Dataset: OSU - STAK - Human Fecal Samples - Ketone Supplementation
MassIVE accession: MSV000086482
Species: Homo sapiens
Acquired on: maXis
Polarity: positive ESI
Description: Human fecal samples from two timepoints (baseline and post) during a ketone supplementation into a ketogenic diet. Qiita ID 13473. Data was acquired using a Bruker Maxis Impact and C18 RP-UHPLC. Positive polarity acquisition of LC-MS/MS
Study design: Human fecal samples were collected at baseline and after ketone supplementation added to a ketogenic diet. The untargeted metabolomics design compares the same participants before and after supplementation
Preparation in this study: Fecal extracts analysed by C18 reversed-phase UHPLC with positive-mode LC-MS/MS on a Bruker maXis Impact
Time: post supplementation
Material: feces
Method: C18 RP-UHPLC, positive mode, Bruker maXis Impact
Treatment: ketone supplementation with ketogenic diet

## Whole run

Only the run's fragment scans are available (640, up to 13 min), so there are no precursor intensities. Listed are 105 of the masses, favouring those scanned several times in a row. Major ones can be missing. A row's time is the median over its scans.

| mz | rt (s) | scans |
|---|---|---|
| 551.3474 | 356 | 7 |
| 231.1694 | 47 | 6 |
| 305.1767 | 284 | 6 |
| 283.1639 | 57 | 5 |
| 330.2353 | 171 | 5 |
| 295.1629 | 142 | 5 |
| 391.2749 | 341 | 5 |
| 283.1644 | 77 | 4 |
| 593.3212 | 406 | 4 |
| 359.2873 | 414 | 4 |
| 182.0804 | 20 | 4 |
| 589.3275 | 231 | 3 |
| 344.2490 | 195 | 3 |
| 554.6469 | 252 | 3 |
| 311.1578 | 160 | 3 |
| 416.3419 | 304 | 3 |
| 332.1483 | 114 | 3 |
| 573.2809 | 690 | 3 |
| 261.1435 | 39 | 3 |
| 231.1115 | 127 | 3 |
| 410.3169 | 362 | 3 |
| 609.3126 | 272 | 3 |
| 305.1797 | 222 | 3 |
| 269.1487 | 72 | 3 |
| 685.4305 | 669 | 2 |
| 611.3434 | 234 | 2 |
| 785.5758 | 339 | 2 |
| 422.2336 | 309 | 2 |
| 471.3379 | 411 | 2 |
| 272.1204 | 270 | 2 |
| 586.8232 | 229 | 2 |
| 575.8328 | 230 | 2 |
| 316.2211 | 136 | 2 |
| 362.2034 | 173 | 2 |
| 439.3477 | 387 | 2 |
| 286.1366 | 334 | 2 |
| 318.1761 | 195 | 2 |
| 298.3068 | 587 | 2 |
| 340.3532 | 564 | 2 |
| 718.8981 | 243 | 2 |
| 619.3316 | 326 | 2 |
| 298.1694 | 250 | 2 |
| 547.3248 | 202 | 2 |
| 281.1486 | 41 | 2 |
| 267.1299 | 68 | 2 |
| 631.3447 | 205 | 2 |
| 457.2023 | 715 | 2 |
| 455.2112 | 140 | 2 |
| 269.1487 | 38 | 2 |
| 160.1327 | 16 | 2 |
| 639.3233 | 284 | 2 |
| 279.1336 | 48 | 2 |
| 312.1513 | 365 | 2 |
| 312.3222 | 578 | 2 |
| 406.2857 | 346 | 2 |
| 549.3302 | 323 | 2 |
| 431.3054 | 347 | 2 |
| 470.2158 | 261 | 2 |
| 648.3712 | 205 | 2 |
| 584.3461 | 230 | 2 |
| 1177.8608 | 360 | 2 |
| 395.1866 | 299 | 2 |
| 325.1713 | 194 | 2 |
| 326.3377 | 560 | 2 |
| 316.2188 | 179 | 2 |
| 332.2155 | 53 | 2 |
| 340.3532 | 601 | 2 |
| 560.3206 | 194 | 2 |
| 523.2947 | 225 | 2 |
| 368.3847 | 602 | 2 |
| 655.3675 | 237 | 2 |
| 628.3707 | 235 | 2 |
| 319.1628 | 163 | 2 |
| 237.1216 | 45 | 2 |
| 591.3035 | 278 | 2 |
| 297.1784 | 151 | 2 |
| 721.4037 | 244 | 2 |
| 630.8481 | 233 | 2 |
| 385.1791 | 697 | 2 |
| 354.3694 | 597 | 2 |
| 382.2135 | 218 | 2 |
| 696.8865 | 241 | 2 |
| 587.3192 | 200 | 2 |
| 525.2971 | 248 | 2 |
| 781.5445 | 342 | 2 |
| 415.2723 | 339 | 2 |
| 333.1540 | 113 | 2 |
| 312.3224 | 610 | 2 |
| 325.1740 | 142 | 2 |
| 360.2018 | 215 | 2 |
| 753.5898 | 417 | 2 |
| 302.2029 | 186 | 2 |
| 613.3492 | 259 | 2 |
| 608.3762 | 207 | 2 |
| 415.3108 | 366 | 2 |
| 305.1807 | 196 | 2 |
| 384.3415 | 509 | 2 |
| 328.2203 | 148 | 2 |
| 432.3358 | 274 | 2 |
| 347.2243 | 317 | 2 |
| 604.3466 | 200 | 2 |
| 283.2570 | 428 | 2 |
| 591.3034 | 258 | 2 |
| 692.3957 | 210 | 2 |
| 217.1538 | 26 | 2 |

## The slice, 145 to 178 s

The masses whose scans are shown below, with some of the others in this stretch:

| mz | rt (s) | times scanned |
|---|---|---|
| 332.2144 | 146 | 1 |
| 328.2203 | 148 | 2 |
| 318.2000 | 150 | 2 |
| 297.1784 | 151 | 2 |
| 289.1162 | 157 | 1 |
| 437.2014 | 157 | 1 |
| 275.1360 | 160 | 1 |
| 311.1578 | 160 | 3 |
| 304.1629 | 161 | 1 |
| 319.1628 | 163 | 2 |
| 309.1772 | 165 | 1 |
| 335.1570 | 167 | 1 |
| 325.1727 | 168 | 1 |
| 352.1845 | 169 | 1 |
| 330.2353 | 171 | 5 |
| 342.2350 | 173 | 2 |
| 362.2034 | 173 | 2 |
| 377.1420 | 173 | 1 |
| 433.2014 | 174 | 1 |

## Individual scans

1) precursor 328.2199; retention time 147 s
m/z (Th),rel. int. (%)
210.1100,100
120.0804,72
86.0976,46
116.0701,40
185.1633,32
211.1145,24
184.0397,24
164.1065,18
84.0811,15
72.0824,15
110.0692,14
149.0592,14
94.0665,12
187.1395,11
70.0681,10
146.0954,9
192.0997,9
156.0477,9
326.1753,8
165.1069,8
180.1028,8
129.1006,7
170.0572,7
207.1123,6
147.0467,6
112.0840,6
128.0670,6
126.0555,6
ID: Ion formula probably C16H30N3O4+. This scan alone may not settle the call.
Possible structures for C16H29N3O4 [M+H]+ (probability):
Ile-Val-Pro, CCC(C)C(N)C(=O)NC(C(=O)N1CCCC1C(=O)O)C(C)C 0.06
Val-Ile-Pro, CCC(C)C(NC(=O)C(N)C(C)C)C(=O)N1CCCC1C(=O)O 0.05
Leu-Val-Pro, CC(C)CC(N)C(=O)NC(C(=O)N1CCCC1C(=O)O)C(C)C 0.04
not listed 0.85
Fragment ions:
84.0811 C5H10N+
86.0976 C5H12N+
94.0665 C6H8N+
116.0701 C5H10NO2+
120.0804 C8H10N+
126.0555 C6H8NO2+
129.1006 C6H13N2O+
146.0954 C10H12N+
149.0592 C9H9O2+
164.1065 C10H14NO+
185.1633 C10H21N2O+
210.1100 C11H16NO3+

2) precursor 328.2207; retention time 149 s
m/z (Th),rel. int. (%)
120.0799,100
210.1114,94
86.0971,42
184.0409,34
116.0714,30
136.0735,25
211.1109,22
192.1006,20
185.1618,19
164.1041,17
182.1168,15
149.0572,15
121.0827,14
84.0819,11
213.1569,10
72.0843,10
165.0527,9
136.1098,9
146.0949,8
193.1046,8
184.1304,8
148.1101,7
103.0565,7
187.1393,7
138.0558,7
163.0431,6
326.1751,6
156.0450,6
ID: Ion formula probably C16H30N3O4+. This scan alone may not settle the call.
Possible structures for C16H29N3O4 [M+H]+ (probability):
Ile-Val-Pro, CCC(C)C(N)C(=O)NC(C(=O)N1CCCC1C(=O)O)C(C)C 0.06
Val-Ile-Pro, CCC(C)C(NC(=O)C(N)C(C)C)C(=O)N1CCCC1C(=O)O 0.05
Leu-Val-Pro, CC(C)CC(N)C(=O)NC(C(=O)N1CCCC1C(=O)O)C(C)C 0.04
not listed 0.85
Fragment ions:
84.0819 C5H10N+
86.0971 C5H12N+
116.0714 C5H10NO2+
120.0799 C8H10N+
138.0558 C7H8NO2+
146.0949 C10H12N+
148.1101 C10H14N+
156.0450 C10H6NO+
182.1168 C10H16NO2+
210.1114 C11H16NO3+

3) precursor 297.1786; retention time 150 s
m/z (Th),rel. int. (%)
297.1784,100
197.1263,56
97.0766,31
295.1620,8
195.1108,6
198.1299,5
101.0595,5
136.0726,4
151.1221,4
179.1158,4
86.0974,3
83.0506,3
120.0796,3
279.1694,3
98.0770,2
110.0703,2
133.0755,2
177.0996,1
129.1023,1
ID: Ion formula probably C15H25N2O4+. This scan alone may not settle the call.
Fragment ions:
83.0506 C5H7O+
86.0974 C5H12N+
97.0766 C5H9N2+
101.0595 C5H9O2+
120.0796 C8H10N+
151.1221 C9H15N2+
179.1158 C10H15N2O+
195.1108 C10H15N2O2+
197.1263 C10H17N2O2+
279.1694 C15H23N2O3+ (loss of H2O)
297.1784 C15H25N2O4+ precursor

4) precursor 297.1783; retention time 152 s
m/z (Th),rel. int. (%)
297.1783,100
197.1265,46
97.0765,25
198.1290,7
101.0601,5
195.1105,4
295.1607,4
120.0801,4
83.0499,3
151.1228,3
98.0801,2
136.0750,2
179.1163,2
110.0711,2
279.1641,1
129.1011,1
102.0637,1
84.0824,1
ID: Ion formula probably C15H25N2O4+.
Fragment ions:
83.0499 C5H7O+
97.0765 C5H9N2+
101.0601 C5H9O2+
120.0801 C8H10N+
136.0750 C8H10NO+
151.1228 C9H15N2+
195.1105 C10H15N2O2+
197.1265 C10H17N2O2+
297.1783 C15H25N2O4+ precursor

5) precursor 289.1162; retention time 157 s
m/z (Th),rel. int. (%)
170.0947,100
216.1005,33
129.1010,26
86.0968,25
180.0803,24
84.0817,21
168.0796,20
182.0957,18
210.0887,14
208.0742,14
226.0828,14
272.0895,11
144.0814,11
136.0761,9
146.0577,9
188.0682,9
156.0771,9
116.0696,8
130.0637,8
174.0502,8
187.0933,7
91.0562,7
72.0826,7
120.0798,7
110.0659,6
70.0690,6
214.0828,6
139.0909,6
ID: C15H17N2O4+; most likely C15H16N2O4 as [M+H]+. No structure assigned. This scan alone may not settle the call.
Possible structures for C15H16N2O4 [M+H]+ (probability):
O=C(O)CCC1NC(C(=O)O)Cc2c1[nH]c1ccccc21 0.44
O=C(O)CCC1(C(=O)O)NCCc2c1[nH]c1ccccc21 0.08
not listed 0.48
Fragment ions:
84.0817 C5H10N+
86.0968 C5H12N+
116.0696 C5H10NO2+
120.0798 C8H10N+
130.0637 C9H8N+
136.0761 C8H10NO+
144.0814 C10H10N+
168.0796 C12H10N+
170.0947 C12H12N+
180.0803 C13H10N+
182.0957 C13H12N+
208.0742 C14H10NO+
216.1005 C13H14NO2+ (loss of C2H3NO2)
272.0895 C15H14NO4+ (loss of NH3)

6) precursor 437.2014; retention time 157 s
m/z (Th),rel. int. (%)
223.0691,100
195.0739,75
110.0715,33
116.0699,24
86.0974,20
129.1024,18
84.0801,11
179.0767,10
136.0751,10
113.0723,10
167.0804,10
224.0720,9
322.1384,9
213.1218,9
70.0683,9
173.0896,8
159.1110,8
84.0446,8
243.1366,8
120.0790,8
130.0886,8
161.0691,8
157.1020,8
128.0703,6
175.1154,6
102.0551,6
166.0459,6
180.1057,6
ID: Small ions: 116.0699 C5H10NO2+, 113.0723 C5H9N2O+, 102.0551 C4H8NO2+, 86.0974 C5H12N+, 84.0801 C5H10N+, 84.0446 C4H6NO+.

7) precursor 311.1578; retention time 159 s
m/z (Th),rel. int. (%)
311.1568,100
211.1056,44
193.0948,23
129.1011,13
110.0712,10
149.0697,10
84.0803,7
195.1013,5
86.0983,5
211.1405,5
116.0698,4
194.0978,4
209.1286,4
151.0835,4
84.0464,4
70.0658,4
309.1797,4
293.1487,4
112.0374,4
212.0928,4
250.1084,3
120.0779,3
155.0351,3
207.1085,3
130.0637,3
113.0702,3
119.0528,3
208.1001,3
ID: Small ions: 116.0698 C5H10NO2+, 84.0803 C5H10N+, 70.0658 C4H8N+. Ranked ion formulas (unconfirmed): C15H23N2O5+ 0.29.

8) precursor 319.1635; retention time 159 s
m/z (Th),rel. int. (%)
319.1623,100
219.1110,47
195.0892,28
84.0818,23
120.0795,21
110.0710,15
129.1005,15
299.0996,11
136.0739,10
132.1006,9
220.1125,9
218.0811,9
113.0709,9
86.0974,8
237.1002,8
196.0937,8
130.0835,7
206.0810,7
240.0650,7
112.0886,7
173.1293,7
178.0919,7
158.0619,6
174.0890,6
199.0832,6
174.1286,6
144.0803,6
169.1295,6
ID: Ion formula probably C17H23N2O4+. This scan alone may not settle the call.
Fragment ions:
84.0818 C5H10N+
86.0974 C5H12N+
113.0709 C5H9N2O+
120.0795 C8H10N+
129.1005 C6H13N2O+
132.1006 C6H14NO2+
136.0739 C8H10NO+
144.0803 C10H10N+
173.1293 C8H17N2O2+
174.1286 C12H16N+
206.0810 C11H12NO3+
218.0811 C12H12NO3+
219.1110 C12H15N2O2+
237.1002 C15H13N2O+
319.1623 C17H23N2O4+ precursor

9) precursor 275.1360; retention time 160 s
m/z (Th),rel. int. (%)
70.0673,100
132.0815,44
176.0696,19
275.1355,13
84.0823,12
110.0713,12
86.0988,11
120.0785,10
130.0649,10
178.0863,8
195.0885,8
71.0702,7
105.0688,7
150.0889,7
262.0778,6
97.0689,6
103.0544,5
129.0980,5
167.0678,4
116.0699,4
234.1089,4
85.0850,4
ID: Composition C15H19N2O3+; not identified further. This scan alone may not settle the call. Much of the strong signal is not assigned to this ion.

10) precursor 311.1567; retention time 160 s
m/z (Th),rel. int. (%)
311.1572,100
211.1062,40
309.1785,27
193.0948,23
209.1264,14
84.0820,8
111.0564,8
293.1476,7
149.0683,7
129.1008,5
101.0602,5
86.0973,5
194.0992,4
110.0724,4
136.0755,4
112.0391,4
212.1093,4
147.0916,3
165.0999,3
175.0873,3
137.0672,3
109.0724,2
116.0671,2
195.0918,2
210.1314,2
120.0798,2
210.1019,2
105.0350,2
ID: Losses from the precursor: H2O to 293.1476. Small ions: 111.0564 C5H7N2O+, 86.0973 C5H12N+, 84.0820 C5H10N+.

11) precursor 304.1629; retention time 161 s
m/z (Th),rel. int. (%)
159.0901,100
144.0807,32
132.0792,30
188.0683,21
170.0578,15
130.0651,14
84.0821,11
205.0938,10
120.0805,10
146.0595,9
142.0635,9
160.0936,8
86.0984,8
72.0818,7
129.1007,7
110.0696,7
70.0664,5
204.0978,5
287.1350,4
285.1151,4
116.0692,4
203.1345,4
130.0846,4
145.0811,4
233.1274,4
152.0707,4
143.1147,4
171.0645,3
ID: Tentatively tryptophylvaline, CC(C)C(NC(=O)C(N)Cc1c[nH]c2ccccc12)C(=O)O or a related isomer (C16H21N3O3, [M+H]+). Likely class: Carboxylic acids and derivatives. This scan alone may not settle the call.
Fragment ions:
70.0664 C4H8N+
72.0818 C4H10N+
84.0821 C5H10N+
110.0696 C5H8N3+
116.0692 C5H10NO2+
120.0805 C8H10N+
129.1007 C6H13N2O+
130.0651 C9H8N+
130.0846 C6H12NO2+
132.0792 C9H10N+
142.0635 C10H8N+
144.0807 C10H10N+
146.0595 C9H8NO+
159.0901 C10H11N2+
188.0683 C11H10NO2+

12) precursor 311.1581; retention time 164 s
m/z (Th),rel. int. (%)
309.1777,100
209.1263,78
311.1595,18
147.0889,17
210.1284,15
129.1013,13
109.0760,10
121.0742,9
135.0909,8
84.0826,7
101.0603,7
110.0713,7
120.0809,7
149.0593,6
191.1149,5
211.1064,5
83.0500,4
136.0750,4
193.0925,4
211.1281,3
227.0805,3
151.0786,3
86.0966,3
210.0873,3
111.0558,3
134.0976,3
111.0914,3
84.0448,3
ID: Small ions: 120.0809 C8H10N+, 109.0760 C6H9N2+.

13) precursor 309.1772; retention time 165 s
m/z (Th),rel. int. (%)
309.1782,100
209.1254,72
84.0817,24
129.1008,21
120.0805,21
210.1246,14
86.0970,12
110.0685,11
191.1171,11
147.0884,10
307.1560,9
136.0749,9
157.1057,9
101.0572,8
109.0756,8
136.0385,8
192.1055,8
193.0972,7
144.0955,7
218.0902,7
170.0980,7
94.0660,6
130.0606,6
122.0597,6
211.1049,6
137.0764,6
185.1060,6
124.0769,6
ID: C16H25N2O4+; most likely C16H24N2O4 as [M+H]+. No structure assigned. This scan alone may not settle the call.
Fragment ions:
84.0817 C5H10N+
86.0970 C5H12N+
94.0660 C6H8N+
109.0756 C6H9N2+
120.0805 C8H10N+
122.0597 C7H8NO+
124.0769 C7H10NO+
129.1008 C6H13N2O+
136.0385 C7H6NO2+
136.0749 C8H10NO+
191.1171 C11H15N2O+
193.0972 C10H13N2O2+
309.1782 C16H25N2O4+ precursor

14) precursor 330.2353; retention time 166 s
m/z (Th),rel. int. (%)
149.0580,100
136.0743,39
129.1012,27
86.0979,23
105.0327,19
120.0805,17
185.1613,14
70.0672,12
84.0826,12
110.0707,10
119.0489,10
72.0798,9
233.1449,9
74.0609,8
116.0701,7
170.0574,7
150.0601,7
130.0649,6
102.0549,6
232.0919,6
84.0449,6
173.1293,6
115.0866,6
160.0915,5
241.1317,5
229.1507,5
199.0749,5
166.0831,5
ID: Ion formula probably C16H32N3O4+.
Fragment ions:
72.0798 C4H10N+
74.0609 C3H8NO+
84.0449 C4H6NO+
102.0549 C4H8NO2+
105.0327 C7H5O+
110.0707 C5H8N3+
115.0866 C5H11N2O+
116.0701 C5H10NO2+
119.0489 C8H7O+
120.0805 C8H10N+
129.1012 C6H13N2O+
130.0649 C9H8N+
136.0743 C8H10NO+
166.0831 C4H12N3O4+
173.1293 C8H17N2O2+

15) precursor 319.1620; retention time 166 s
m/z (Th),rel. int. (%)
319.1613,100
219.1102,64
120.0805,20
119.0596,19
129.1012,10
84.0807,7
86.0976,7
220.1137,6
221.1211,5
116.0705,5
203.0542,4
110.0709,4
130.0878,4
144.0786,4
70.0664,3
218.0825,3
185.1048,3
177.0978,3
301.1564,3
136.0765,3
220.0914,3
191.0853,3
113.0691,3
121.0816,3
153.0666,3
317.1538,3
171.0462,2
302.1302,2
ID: C15H24N2NaO4+; most likely C15H24N2O4 as [M+Na]+. No structure assigned. This ion alone may not settle the call.
Fragment ions:
70.0664 C4H8N+
84.0807 C5H10N+
86.0976 C5H12N+
116.0705 C5H10NO2+
119.0596 C7H7N2+
120.0805 C8H10N+
129.1012 C6H13N2O+
136.0765 C8H10NO+
144.0786 C8H11NNa+
177.0978 C8H14N2NaO+
185.1048 C10H14N2Na+
218.0825 C12H12NO3+

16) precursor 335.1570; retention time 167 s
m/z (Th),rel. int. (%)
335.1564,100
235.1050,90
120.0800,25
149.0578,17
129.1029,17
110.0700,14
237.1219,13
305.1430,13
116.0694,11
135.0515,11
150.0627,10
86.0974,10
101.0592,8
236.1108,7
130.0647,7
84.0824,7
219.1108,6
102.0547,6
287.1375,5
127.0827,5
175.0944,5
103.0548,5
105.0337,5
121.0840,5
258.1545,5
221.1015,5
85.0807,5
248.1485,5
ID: Small ions: 116.0694 C5H10NO2+, 103.0548 C8H7+, 102.0547 C4H8NO2+, 86.0974 C5H12N+.

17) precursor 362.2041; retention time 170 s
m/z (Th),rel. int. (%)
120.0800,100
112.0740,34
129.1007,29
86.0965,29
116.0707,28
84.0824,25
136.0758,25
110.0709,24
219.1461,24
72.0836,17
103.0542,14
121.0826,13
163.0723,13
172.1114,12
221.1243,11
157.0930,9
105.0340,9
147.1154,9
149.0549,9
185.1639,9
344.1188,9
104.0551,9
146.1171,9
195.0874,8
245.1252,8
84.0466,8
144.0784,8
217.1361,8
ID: C19H28N3O4+; most likely C19H27N3O4 as [M+H]+. No structure assigned. This scan alone may not settle the call.
Possible structures for C19H27N3O4 [M+H]+ (probability):
Phe-Val-Pro, CC(C)C(NC(=O)C(N)Cc1ccccc1)C(=O)N1CCCC1C(=O)O 0.13
Val-Phe-Pro, CC(C)C(N)C(=O)NC(Cc1ccccc1)C(=O)N1CCCC1C(=O)O 0.05
not listed 0.82
Fragment ions:
86.0965 C5H12N+
103.0542 C8H7+
105.0340 C7H5O+
110.0709 C5H8N3+
112.0740 C6H10NO+
116.0707 C5H10NO2+
120.0800 C8H10N+
129.1007 C6H13N2O+
136.0758 C8H10NO+
146.1171 C7H16NO2+
147.1154 C11H15+
149.0549 C4H9N2O4+
163.0723 C5H11N2O4+
172.1114 C12H14N+
185.1639 C10H21N2O+

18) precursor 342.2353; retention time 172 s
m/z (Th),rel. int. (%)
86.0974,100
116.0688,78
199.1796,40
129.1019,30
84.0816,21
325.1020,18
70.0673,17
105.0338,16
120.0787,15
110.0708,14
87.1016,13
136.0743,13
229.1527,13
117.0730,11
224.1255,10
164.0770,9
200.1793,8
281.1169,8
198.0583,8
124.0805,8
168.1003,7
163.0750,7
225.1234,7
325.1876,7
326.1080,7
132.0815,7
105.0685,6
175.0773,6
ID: C17H32N3O4+; most likely C17H31N3O4 as [M+H]+. No structure assigned. This scan alone may not settle the call.
Fragment ions:
84.0816 C5H10N+
86.0974 C5H12N+
105.0338 C7H5O+
105.0685 C8H9+
110.0708 C5H8N3+
116.0688 C5H10NO2+
129.1019 C6H13N2O+
132.0815 C9H10N+
136.0743 C8H10NO+
163.0750 C10H11O2+
168.1003 C9H14NO2+
199.1796 C11H23N2O+
224.1255 C12H18NO3+
225.1234 C11H17N2O3+
229.1527 C11H21N2O3+

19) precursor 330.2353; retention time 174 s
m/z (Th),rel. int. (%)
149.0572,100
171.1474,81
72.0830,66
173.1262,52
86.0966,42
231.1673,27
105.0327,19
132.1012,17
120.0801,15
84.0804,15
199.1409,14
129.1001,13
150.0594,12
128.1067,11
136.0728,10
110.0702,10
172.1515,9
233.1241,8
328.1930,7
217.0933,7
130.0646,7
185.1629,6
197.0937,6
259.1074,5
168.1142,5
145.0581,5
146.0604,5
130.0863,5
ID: C16H32N3O4+; most likely C16H31N3O4 as [M+H]+. No structure assigned. This scan alone may not settle the call.
Possible structures for C16H31N3O4 [M+H]+ (probability):
Val-Val-Ile, CCC(C)C(NC(=O)C(NC(=O)C(N)C(C)C)C(C)C)C(=O)O 0.06
Val-Val-Leu, CC(C)CC(NC(=O)C(NC(=O)C(N)C(C)C)C(C)C)C(=O)O 0.04
not listed 0.90
Fragment ions:
84.0804 C5H10N+
86.0966 C5H12N+
105.0327 C7H5O+
110.0702 C5H8N3+
120.0801 C8H10N+
128.1067 C7H14NO+
130.0646 C9H8N+
130.0863 C6H12NO2+
132.1012 C6H14NO2+
146.0604 C9H8NO+
171.1474 C9H19N2O+
185.1629 C10H21N2O+

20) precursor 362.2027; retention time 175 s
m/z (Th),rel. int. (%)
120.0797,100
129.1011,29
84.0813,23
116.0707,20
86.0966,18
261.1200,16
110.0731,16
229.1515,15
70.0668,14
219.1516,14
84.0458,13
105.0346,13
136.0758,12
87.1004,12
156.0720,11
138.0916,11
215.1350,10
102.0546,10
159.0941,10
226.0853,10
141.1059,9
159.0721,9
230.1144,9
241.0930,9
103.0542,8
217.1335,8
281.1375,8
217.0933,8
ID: Small ions: 116.0707 C5H10NO2+, 103.0542 C8H7+, 102.0546 C4H8NO2+, 86.0966 C5H12N+, 84.0813 C5H10N+, 84.0458 C4H6NO+.

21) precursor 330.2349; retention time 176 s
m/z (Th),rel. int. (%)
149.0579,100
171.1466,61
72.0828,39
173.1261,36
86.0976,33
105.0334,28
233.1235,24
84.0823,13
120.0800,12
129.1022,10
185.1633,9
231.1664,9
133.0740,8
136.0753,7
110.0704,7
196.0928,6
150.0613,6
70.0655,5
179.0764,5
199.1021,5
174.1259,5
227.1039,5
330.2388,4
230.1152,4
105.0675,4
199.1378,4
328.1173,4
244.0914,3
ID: C16H32N3O4+; most likely C16H31N3O4 as [M+H]+. No structure assigned. This scan alone may not settle the call.
Possible structures for C16H31N3O4 [M+H]+ (probability):
Val-Val-Ile, CCC(C)C(NC(=O)C(NC(=O)C(N)C(C)C)C(C)C)C(=O)O 0.06
Val-Val-Leu, CC(C)CC(NC(=O)C(NC(=O)C(N)C(C)C)C(C)C)C(=O)O 0.04
not listed 0.90
Fragment ions:
70.0655 C4H8N+
84.0823 C5H10N+
86.0976 C5H12N+
105.0334 C7H5O+
110.0704 C5H8N3+
120.0800 C8H10N+
129.1022 C6H13N2O+
136.0753 C8H10NO+
174.1259 C12H16N+
185.1633 C10H21N2O+
330.2388 C16H32N3O4+ precursor

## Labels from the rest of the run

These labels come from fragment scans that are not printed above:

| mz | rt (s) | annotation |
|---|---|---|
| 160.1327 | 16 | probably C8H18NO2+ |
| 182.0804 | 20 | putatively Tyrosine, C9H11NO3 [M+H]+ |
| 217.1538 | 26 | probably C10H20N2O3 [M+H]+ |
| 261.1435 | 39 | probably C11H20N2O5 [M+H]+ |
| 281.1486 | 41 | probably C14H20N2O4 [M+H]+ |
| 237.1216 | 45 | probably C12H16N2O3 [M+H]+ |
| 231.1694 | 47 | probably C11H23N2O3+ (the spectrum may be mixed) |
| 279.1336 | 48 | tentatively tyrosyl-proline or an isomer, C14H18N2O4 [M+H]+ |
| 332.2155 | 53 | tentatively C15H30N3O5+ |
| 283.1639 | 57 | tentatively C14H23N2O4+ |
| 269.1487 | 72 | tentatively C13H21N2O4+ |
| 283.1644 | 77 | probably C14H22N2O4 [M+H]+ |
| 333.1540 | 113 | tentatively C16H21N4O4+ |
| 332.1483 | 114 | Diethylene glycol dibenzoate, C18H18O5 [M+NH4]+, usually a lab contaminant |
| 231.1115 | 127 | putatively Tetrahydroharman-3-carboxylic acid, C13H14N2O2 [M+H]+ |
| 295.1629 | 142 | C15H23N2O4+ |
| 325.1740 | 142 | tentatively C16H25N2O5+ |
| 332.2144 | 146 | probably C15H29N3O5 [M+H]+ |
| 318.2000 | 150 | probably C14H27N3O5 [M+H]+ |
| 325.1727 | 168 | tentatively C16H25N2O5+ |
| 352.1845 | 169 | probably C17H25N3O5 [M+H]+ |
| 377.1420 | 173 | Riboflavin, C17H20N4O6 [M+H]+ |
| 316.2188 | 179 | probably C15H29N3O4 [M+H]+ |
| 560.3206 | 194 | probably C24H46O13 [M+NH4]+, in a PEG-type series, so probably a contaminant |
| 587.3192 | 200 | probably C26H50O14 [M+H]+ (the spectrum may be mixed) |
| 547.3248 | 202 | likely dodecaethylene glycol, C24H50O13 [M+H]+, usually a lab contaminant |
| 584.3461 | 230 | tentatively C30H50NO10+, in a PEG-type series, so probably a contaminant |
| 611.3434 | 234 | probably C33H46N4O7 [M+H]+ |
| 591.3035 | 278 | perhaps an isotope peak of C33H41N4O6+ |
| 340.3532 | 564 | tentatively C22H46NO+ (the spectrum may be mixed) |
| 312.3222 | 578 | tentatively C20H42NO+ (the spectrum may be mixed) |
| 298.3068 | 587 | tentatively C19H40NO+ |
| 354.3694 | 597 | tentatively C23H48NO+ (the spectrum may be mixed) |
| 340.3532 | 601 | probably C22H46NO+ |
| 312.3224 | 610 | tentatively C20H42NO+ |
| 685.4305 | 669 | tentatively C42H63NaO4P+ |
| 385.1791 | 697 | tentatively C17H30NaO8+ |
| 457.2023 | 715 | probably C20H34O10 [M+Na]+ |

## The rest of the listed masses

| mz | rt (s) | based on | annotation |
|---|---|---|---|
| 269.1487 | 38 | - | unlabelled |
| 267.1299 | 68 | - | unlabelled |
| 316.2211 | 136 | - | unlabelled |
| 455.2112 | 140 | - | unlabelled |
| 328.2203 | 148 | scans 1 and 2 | tentatively C16H30N3O4+ |
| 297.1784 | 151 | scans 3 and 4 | tentatively C15H25N2O4+ |
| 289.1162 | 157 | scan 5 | probably C15H16N2O4 [M+H]+ |
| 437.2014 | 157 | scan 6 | unlabelled |
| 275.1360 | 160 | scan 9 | probably C15H19N2O3+ (the spectrum may be mixed) |
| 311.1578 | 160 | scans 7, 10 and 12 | unlabelled |
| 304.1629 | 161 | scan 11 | tentatively tryptophylvaline or an isomer, C16H21N3O3 [M+H]+ |
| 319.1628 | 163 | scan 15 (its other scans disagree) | probably C15H24N2O4 [M+Na]+ |
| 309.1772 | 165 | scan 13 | probably C16H24N2O4 [M+H]+ |
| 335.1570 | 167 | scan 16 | unlabelled |
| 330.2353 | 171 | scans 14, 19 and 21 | probably C16H31N3O4 [M+H]+ |
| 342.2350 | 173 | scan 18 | probably C17H31N3O4 [M+H]+ |
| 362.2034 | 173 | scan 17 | probably C19H27N3O4 [M+H]+ |
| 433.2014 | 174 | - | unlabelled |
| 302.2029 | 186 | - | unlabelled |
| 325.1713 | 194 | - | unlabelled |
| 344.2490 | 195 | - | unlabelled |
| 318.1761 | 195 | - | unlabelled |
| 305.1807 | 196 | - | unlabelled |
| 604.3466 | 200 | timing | probably [M+NH4]+ of the molecule that gives 587.3192 (C26H50O14) |
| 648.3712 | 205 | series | probably an ethoxylated polymer, in a series with steps of C2H4O |
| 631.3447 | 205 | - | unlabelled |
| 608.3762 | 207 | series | probably an ethoxylated polymer, in a series with steps of C2H4O |
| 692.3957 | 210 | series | probably an ethoxylated polymer, in a series with steps of C2H4O |
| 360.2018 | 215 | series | probably an ethoxylated polymer, in a series with steps of C2H4O |
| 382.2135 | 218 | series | probably an ethoxylated polymer, in a series with steps of C2H4O |
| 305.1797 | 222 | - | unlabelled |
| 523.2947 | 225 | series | probably an ethoxylated polymer, in a series with steps of C2H4O |
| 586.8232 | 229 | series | probably an ethoxylated polymer, in a series with steps of C2H4O |
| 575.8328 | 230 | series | probably an ethoxylated polymer, in a series with steps of C2H4O |
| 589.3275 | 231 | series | probably an ethoxylated polymer, in a series with steps of C2H4O |
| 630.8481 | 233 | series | probably an ethoxylated polymer, in a series with steps of C2H4O |
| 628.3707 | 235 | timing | probably [M+NH4]+ of the molecule that gives 611.3434 (C33H46N4O7) |
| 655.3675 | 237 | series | probably an ethoxylated polymer, in a series with steps of C2H4O |
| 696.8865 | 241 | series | probably an ethoxylated polymer, in a series with steps of C2H4O |
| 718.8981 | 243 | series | probably an ethoxylated polymer, in a series with steps of C2H4O |
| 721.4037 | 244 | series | probably an ethoxylated polymer, in a series with steps of C2H4O |
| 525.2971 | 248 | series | probably an ethoxylated polymer, in a series with steps of C2H4O |
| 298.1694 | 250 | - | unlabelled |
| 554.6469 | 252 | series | probably an ethoxylated polymer, in a series with steps of C2H4O |
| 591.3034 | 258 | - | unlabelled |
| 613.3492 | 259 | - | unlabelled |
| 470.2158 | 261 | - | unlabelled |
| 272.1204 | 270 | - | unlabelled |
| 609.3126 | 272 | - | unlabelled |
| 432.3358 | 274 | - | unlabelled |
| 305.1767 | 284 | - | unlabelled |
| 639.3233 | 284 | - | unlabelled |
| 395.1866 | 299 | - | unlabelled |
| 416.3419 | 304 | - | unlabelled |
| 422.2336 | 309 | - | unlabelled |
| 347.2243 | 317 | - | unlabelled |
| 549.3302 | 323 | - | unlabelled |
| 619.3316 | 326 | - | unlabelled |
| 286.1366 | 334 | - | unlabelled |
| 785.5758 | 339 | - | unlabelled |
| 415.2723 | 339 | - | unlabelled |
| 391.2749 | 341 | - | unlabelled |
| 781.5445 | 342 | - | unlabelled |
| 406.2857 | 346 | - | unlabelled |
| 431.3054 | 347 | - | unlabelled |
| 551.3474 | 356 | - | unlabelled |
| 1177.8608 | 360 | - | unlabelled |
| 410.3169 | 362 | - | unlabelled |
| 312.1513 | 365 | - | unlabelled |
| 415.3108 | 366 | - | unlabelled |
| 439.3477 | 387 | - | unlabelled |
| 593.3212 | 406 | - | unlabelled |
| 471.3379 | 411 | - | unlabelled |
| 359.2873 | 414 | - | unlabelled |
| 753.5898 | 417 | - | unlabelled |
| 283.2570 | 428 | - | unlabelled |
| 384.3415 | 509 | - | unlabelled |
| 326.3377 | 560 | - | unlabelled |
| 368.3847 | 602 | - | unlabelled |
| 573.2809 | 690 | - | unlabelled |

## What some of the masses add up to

- At 200 s, 2 masses probably come from one molecule, C26H50O14: 587.3192 [M+H]+ and 604.3466 [M+NH4]+.
- At 234 s, 2 masses probably come from one molecule, C33H46N4O7: 611.3434 [M+H]+ and 628.3707 [M+NH4]+.